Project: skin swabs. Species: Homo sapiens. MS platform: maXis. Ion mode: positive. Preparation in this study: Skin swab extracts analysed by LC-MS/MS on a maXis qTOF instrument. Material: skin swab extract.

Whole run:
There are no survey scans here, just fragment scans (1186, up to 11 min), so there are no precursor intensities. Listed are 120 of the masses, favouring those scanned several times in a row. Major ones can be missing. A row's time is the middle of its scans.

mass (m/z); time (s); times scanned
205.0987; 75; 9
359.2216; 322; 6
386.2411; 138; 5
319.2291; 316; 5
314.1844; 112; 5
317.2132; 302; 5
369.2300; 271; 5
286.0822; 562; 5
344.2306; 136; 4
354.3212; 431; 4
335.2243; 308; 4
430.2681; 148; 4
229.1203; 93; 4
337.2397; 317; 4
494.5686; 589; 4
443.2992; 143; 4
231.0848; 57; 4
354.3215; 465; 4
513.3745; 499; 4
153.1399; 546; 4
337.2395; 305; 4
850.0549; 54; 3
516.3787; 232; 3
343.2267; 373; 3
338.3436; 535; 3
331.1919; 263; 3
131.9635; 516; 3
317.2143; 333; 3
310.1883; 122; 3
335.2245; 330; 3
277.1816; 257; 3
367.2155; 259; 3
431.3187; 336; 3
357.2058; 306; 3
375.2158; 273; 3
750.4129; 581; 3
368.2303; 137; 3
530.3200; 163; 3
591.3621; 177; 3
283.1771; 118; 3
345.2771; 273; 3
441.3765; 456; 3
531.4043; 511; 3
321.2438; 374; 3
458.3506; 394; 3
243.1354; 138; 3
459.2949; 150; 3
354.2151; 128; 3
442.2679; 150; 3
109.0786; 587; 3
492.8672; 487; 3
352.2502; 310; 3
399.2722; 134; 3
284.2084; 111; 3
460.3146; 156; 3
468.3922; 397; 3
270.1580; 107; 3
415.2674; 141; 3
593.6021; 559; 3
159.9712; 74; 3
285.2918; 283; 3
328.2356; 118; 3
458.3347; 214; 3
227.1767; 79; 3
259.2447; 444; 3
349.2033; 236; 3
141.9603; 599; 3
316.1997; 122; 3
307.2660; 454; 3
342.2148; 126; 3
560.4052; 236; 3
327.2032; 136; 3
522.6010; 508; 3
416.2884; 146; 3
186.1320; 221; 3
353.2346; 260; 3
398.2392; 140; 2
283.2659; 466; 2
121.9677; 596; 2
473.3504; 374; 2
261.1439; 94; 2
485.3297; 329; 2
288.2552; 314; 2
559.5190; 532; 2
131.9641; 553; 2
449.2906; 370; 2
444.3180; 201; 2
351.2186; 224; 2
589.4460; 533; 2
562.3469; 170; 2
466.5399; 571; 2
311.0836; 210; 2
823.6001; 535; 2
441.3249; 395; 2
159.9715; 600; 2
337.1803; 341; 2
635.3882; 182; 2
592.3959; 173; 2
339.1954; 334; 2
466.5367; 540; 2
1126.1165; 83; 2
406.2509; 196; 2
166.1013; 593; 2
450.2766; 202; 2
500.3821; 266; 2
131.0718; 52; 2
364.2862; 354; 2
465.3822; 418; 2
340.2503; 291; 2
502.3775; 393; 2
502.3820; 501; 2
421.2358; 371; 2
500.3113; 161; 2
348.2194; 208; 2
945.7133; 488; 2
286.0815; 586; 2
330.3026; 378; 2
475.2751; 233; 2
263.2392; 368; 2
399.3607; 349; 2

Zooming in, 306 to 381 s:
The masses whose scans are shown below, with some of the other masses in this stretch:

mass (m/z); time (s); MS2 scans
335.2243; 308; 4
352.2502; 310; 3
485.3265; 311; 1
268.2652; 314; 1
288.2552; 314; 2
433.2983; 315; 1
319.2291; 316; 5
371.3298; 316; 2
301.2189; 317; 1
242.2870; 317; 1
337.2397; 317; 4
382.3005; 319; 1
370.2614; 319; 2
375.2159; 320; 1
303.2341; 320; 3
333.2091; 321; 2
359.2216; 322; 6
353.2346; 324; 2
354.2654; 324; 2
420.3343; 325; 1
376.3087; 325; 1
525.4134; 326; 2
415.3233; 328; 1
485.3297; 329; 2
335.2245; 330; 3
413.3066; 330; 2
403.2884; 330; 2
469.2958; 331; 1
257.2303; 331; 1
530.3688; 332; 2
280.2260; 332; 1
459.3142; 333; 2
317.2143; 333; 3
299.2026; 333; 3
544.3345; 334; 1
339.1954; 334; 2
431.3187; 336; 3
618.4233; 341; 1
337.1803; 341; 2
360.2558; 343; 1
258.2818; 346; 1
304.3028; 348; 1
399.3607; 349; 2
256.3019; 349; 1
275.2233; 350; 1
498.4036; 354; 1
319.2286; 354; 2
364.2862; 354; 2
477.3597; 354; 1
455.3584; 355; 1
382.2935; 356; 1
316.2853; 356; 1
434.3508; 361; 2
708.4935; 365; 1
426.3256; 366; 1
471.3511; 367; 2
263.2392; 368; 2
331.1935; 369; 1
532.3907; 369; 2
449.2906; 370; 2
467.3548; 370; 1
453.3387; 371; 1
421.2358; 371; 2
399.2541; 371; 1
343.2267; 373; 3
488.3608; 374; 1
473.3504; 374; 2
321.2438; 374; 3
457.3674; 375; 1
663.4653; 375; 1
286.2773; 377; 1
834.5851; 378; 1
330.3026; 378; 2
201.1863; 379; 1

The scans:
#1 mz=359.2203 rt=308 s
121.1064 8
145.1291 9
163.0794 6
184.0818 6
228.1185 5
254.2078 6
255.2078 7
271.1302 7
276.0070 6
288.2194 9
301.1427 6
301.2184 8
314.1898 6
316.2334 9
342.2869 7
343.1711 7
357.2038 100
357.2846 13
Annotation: Best ion formula, uncertain: C20H32NaO4+. This scan alone may not settle the call.

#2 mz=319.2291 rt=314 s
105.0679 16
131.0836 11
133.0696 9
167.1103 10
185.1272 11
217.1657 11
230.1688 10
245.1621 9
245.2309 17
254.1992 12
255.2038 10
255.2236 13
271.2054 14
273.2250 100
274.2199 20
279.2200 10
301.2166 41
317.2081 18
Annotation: Ion formula C20H31O3+; adduct and structure open. This scan alone may not settle the call.

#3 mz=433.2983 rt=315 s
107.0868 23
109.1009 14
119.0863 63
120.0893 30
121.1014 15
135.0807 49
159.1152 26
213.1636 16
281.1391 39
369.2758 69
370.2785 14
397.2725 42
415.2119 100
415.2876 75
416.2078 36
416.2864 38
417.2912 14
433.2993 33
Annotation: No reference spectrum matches. Formula: undetermined. Mass differences fit H2O to 415.2876. By mass alone: 107.0868 C8H11+.

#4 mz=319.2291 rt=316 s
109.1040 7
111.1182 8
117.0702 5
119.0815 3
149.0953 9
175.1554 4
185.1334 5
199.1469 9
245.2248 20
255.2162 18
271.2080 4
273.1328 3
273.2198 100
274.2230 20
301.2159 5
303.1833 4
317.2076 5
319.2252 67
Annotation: Likely formula C20H30O3 ([M+H]+, ion C20H31O3+). Confidence 0.84.
Chance of each structure for C20H30O3 [M+H]+:
  Isosteviol, CC12CCC3C(CCC4C(C)(C(=O)O)CCCC34C)(CC1=O)C2: 0.27
  none of these: 0.73
Peak assignments:
  111.1182 C8H15+
  117.0702 C9H9+
  149.0953 C10H13O+
  185.1334 C14H17+
  199.1469 C15H19+
  245.2248 C18H29+ (loss of C2H2O3)
  271.2080 C19H27O+ (loss of CH4O2)
  273.2198 C19H29O+ (loss of CH2O2)
  301.2159 C20H29O2+ (loss of H2O)
  319.2252 C20H31O3+ precursor

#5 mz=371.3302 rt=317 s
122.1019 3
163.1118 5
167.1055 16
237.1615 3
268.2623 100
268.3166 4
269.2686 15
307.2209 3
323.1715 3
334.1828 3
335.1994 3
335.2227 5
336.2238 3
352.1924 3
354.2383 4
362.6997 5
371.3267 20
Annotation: Best ion formula, uncertain: C21H43N2O3+. This scan alone may not settle the call. Confidence 0.75.
Peak assignments:
  163.1118 C11H15O+
  167.1055 C10H15O2+
  268.2623 C17H34NO+
  371.3267 C21H43N2O3+ precursor

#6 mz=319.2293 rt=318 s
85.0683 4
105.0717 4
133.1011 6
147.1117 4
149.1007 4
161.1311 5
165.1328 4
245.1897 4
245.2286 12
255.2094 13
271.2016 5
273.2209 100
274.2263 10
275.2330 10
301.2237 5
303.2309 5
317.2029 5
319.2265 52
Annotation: Best ion formula, uncertain: C20H31O3+. Confidence 0.87.
Peak assignments:
  133.1011 C10H13+
  161.1311 C12H17+
  245.1897 C17H25O+ (loss of C3H6O2)
  245.2286 C18H29+ (loss of C2H2O3)
  255.2094 C19H27+ (loss of CH2O2 + H2O)
  273.2209 C19H29O+ (loss of CH2O2)
  319.2265 C20H31O3+ precursor

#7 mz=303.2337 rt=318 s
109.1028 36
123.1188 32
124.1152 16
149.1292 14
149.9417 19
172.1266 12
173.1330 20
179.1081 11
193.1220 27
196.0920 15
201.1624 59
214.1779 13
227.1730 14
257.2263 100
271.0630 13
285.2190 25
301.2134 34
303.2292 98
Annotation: Likely formula C20H30O2 ([M+H]+, ion C20H31O2+). Confidence 0.77.
Chance of each structure for C20H30O2 [M+H]+:
  (5xi,9xi,13alpha)-Pimara-7,15-dien-18-oic acid, C=CC1(C)CCC2C(=CCC3C(C)(C(=O)O)CCCC23C)C1: 0.11
  none of these: 0.89
Peak assignments:
  109.1028 C8H13+
  173.1330 C13H17+
  179.1081 C11H15O2+
  193.1220 C12H17O2+
  201.1624 C15H21+
  257.2263 C19H29+ (loss of CH2O2)
  285.2190 C20H29O+ (loss of H2O)
  303.2292 C20H31O2+ precursor

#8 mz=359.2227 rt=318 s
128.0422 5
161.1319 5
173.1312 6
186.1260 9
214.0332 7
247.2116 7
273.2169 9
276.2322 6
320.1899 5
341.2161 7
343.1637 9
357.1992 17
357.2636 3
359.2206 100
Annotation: Best ion formula, uncertain: C20H32NaO4+. This scan alone may not settle the call.

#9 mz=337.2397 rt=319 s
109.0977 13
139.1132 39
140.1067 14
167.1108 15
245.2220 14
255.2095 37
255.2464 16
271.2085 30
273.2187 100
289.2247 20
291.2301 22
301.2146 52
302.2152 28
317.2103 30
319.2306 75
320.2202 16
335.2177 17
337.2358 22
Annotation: Best ion formula, uncertain: C20H33O4+.

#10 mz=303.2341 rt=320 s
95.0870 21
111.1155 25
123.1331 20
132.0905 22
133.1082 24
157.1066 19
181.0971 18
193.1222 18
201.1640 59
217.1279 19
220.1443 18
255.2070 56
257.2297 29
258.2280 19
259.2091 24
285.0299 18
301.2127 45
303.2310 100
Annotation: Best ion formula, uncertain: C20H31O2+.

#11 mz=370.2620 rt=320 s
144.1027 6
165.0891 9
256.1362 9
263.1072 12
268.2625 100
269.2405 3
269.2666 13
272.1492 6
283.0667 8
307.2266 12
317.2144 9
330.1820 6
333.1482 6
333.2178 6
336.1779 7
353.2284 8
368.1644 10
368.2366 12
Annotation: Best ion formula, uncertain: C20H36NO5+. This scan alone may not settle the call. Confidence 0.79.
Peak assignments:
  144.1027 C7H14NO2+
  165.0891 C10H13O2+
  268.2625 C17H34NO+
  272.1492 C13H22NO5+ (loss of C7H14)
  307.2266 C19H31O3+ (loss of CH5NO2)
  317.2144 C20H29O3+ (loss of 2 H2O + NH3)
  353.2284 C20H33O5+ (loss of NH3)

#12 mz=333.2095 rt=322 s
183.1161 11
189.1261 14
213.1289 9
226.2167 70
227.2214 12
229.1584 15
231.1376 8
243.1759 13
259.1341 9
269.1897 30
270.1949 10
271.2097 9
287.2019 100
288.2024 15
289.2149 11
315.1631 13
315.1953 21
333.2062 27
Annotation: Ion formula C20H29O4+; adduct and structure open. This scan alone may not settle the call. Confidence 0.91.
Peak assignments:
  183.1161 C14H15+
  189.1261 C13H17O+
  213.1289 C15H17O+
  229.1584 C16H21O+
  231.1376 C15H19O2+
  243.1759 C17H23O+ (loss of C3H6O3)
  259.1341 C16H19O3+ (loss of C4H10O)
  269.1897 C19H25O+ (loss of CH2O2 + H2O)
  287.2019 C19H27O2+ (loss of CH2O2)
  289.2149 C19H29O2+ (loss of CO2)
  315.1953 C20H27O3+ (loss of H2O)
  333.2062 C20H29O4+ precursor

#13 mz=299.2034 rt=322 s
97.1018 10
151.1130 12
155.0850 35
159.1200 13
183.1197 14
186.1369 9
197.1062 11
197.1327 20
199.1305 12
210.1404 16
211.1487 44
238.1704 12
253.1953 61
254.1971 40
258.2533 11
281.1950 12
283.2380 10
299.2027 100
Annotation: Ion formula C20H27O2+; adduct and structure open. This scan alone may not settle the call. Confidence 0.92.
Chance of each structure:
  CC(C)c1ccc2c(c1)C(O)CC1C(C)(C(=O)O)CCCC21C as [M+H-H2O]+: 0.11
  CC(C)c1ccc2c(c1)CC1OC(=O)C3(C)CCCC2(C)C13 as [M+H]+: 0.04
  none of these: 0.85
Peak assignments:
  97.1018 C7H13+
  151.1130 C10H15O+
  155.0850 C12H11+
  197.1327 C15H17+
  211.1487 C16H19+ (loss of C4H8O2)
  253.1953 C19H25+ (loss of CH2O2)
  299.2027 C20H27O2+ precursor

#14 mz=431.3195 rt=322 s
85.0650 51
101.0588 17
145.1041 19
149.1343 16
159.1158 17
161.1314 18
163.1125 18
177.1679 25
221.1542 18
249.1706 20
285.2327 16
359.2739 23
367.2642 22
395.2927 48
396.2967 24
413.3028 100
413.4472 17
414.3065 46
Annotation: Best ion formula, uncertain: C27H43O4+. This scan alone may not settle the call. Confidence 0.80.
Peak assignments:
  85.0650 C5H9O+
  101.0588 C5H9O2+
  159.1158 C12H15+
  161.1314 C12H17+
  163.1125 C11H15O+
  221.1542 C14H21O2+
  359.2739 C27H35+
  367.2642 C25H35O2+
  395.2927 C27H39O2+ (loss of 2 H2O)
  413.3028 C27H41O3+ (loss of H2O)

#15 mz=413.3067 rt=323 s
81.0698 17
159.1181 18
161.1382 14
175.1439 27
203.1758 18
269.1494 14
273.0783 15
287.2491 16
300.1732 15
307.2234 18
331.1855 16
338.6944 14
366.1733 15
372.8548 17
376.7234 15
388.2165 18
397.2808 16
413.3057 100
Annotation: Best ion formula, uncertain: C27H41O3+. This scan alone may not settle the call. Some main peaks are unassigned, so the spectrum may be mixed.

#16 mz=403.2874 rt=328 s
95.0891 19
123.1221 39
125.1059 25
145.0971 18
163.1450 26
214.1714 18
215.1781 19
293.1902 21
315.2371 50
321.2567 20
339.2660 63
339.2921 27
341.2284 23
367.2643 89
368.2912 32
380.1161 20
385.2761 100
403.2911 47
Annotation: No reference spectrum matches. Formula: undetermined. Mass differences fit H2O to 385.2761, 2 H2O to 367.2643.

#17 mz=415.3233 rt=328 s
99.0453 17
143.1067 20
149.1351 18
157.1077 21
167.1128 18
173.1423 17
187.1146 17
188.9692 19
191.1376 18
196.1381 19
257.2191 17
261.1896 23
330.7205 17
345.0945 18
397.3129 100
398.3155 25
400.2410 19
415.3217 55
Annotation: Best ion formula, uncertain: C27H43O3+. This scan alone may not settle the call. Some main peaks are unassigned, so the spectrum may be mixed.

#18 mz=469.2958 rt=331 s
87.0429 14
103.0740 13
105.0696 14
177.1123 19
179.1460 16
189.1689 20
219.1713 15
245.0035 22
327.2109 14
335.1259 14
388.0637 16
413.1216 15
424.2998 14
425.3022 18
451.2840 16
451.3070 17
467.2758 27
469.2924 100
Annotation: Best ion formula, uncertain: C29H41O5+.

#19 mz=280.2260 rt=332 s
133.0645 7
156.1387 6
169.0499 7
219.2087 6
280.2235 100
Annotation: Ion formula C15H31NNaO2+; adduct and structure open. This ion alone may not settle the call.

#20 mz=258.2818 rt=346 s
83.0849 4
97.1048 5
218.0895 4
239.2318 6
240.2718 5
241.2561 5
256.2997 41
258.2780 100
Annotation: Best ion formula, uncertain: C16H36NO+. This scan alone may not settle the call.

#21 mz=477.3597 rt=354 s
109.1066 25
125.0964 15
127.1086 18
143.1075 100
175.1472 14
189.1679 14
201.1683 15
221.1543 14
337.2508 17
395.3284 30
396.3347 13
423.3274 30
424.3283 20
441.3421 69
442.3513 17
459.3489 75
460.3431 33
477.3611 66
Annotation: Best ion formula, uncertain: C29H49O5+. Confidence 0.60.
Peak assignments:
  125.0964 C8H13O+
  143.1075 C8H15O2+
  175.1472 C13H19+
  221.1543 C14H21O2+
  395.3284 C28H43O+
  423.3274 C29H43O2+ (loss of 3 H2O)
  459.3489 C29H47O4+ (loss of H2O)
  477.3611 C29H49O5+ precursor

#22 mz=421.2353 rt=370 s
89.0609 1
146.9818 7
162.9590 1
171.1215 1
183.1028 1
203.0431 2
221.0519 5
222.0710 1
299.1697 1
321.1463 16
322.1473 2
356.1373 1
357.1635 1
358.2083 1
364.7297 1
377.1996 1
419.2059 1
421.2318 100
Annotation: Likely Tri(butoxyethyl)phosphate, CCCCOCCOP(=O)(OCCOCCCC)OCCOCCCC (C18H39O7P, [M+Na]+). Confidence 0.82. Likely class: Organic phosphoric acids and derivatives.
Chance of each structure for C18H39O7P [M+Na]+:
  Tri(butoxyethyl)phosphate, CCCCOCCOP(=O)(OCCOCCCC)OCCOCCCC: 0.88
  none of these: 0.12
Peak assignments:
  89.0609 C4H9O2+
  146.9818 C2H5NaO4P+
  183.1028 C10H15O3+
  203.0431 C6H13NaO4P+
  321.1463 C12H27NaO6P+
  421.2318 C18H39NaO7P+ precursor

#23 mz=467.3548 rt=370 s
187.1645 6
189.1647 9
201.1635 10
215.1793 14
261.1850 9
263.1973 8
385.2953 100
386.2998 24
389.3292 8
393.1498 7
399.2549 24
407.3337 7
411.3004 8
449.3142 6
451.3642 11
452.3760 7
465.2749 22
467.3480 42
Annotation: Best ion formula, uncertain: C31H47O3+. This scan alone may not settle the call. Some main peaks are unassigned, so the spectrum may be mixed.

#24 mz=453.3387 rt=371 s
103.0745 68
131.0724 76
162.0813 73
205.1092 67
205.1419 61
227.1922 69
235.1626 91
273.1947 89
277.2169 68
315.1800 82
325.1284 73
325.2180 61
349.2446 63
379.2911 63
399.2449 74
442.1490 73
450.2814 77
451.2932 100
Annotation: Best ion formula, uncertain: C30H45O3+. This scan alone may not settle the call. Some main peaks are unassigned, so the spectrum may be mixed.

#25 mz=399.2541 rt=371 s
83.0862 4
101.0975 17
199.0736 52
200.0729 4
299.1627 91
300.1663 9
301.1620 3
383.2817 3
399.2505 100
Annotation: Elutes with scan 22, and the two masses fit one molecule, C18H39O7P, as [M+Na]+ there and [M+H]+ here. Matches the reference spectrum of Tri(butoxyethyl)phosphate. Formula C18H39O7P, ion [M+H]+, structure CCCCOCCOP(=O)(OCCOCCCC)OCCOCCCC. (Organic acids and derivatives > Organic phosphoric acids and derivatives).
Peak assignments:
  83.0862 C6H11+
  101.0975 C6H13O+
  299.1627 C12H28O6P+
  399.2505 C18H40O7P+ precursor

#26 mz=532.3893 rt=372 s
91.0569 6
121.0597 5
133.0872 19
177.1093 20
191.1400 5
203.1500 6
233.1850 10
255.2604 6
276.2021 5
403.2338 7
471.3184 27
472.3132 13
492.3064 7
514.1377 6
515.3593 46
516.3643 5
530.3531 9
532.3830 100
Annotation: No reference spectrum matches. Ranked ion formulas (unconfirmed): C27H54N3O7+, score 0.11. Mass differences fit NH3 to 515.3593.

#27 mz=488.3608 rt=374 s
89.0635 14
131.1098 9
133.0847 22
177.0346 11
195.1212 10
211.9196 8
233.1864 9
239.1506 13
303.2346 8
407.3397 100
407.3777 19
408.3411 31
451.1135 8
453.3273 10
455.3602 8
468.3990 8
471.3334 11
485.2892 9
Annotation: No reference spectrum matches. Formula: undetermined. Mass differences fit NH3 to 471.3334, H2O + NH3 to 453.3273.

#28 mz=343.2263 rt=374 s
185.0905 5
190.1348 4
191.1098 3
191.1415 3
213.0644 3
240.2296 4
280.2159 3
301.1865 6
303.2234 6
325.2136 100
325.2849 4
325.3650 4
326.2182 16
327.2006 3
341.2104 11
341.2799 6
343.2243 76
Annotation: Likely formula C20H32O3 ([M+Na]+, ion C20H32NaO3+). This ion alone may not settle the call. Confidence 0.78.
Peak assignments:
  325.2136 C20H30NaO2+ (loss of H2O)
  343.2243 C20H32NaO3+ precursor

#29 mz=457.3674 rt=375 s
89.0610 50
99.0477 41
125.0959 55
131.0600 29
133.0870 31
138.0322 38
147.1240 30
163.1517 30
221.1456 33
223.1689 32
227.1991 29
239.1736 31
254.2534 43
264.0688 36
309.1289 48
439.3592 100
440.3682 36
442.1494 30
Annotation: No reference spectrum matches. Formula: undetermined. Mass differences fit H2O to 439.3592. By mass alone: 147.1240 C5H15N4O+, 89.0610 C4H9O2+. Possible markers: 89.0610 (polyethylene glycol unit).

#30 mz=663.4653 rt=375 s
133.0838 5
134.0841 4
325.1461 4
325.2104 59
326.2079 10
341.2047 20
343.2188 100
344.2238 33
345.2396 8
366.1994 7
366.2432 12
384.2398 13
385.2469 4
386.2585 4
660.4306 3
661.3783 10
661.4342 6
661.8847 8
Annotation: Comes out with scan 28, and the two masses fit one molecule, C20H32O3, as [M+Na]+ there and [2M+Na]+ here. The ion is then C40H64NaO6+.

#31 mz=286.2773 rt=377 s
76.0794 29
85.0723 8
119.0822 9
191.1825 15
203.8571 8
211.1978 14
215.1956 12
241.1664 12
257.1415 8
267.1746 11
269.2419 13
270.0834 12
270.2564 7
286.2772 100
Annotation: Best ion formula, uncertain: C17H36NO2+. This scan alone may not settle the call.

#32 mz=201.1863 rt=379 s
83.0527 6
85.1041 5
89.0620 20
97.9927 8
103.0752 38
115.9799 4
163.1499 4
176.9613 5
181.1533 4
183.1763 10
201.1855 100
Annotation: Tentatively Dodecanoic acid, CCCCCCCCCCCC(=O)O or a related isomer (C12H24O2, [M+H]+).

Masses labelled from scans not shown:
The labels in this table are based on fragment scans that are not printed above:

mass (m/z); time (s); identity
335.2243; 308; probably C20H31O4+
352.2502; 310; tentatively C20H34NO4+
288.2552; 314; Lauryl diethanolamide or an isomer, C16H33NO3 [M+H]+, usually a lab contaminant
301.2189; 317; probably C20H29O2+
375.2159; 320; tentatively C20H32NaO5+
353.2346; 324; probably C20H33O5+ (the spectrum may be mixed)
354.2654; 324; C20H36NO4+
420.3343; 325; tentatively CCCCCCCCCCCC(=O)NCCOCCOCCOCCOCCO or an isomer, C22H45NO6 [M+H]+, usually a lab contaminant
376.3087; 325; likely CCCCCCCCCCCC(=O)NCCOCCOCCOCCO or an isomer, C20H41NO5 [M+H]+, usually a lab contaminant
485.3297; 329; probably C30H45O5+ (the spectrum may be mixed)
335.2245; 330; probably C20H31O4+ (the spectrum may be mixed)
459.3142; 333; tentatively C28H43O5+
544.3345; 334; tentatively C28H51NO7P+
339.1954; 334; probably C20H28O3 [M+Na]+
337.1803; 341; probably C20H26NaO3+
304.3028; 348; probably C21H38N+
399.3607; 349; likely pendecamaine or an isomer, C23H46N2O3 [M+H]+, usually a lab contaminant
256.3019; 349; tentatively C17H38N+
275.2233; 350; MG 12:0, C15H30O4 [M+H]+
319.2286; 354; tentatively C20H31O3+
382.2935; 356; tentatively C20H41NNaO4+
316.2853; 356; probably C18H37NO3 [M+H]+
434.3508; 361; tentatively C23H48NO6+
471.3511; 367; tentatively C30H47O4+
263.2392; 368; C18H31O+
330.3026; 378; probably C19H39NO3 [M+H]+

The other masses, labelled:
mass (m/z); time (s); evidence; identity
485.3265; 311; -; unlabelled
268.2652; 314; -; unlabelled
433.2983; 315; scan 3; unlabelled
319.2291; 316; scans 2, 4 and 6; probably C20H30O3 [M+H]+
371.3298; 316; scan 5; tentatively C21H43N2O3+
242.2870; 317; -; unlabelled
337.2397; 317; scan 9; tentatively C20H33O4+
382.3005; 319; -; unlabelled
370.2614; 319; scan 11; tentatively C20H36NO5+
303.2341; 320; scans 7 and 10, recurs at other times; probably C20H30O2 [M+H]+ (perhaps background, or a peak's tail)
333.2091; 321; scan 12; probably C20H29O4+
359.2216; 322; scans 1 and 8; tentatively C20H32NaO4+
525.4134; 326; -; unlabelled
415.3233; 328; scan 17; tentatively C27H43O3+ (the spectrum may be mixed)
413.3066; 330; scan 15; tentatively C27H41O3+ (the spectrum may be mixed)
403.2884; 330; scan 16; unlabelled
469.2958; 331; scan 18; tentatively C29H41O5+
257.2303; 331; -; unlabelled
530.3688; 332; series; likely a PEG-type polymer or detergent, one of a series 44.026 Da apart in neutral mass
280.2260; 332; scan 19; probably C15H31NNaO2+
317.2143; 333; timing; probably [M+H]+ of the molecule that gives 339.1954 (C20H28O3)
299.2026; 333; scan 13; probably C20H27O2+
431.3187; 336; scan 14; tentatively C27H43O4+
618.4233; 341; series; likely a PEG-type polymer or detergent, one of a series 44.026 Da apart in neutral mass
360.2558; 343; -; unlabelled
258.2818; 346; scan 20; tentatively C16H36NO+
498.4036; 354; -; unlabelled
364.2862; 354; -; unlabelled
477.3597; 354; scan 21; tentatively C29H49O5+
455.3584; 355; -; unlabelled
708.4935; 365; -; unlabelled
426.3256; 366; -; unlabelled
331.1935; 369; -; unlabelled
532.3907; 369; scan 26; unlabelled
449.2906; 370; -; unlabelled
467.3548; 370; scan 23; tentatively C31H47O3+ (the spectrum may be mixed)
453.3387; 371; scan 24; tentatively C30H45O3+ (the spectrum may be mixed)
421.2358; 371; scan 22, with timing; probably [M+Na]+ of the molecule that gives 399.2541 (putatively Tri(butoxyethyl)phosphate), usually a lab contaminant
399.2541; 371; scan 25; putatively Tri(butoxyethyl)phosphate, C18H39O7P [M+H]+, usually a lab contaminant
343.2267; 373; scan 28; probably C20H32O3 [M+Na]+
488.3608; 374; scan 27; unlabelled
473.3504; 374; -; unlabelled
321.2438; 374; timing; probably [M+H]+ of the molecule that gives 343.2267 (C20H32O3)
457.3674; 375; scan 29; unlabelled
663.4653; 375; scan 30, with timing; probably [2M+Na]+ of the molecule that gives 343.2267 (C20H32O3)
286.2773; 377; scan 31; tentatively C17H36NO2+
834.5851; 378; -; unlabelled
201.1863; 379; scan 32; tentatively Dodecanoic acid or an isomer, C12H24O2 [M+H]+

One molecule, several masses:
- At 334 s, 2 masses probably come from one molecule, C20H28O3: 339.1954 [M+Na]+ and 317.2143 [M+H]+.
- At 371 s, 2 masses probably come from one molecule, putatively Tri(butoxyethyl)phosphate (C18H39O7P), usually a lab contaminant: 399.2541 [M+H]+ and 421.2358 [M+Na]+.
- At 373 s, 3 masses probably come from one molecule, C20H32O3: 343.2267 [M+Na]+, 321.2438 [M+H]+ and 663.4653 [2M+Na]+.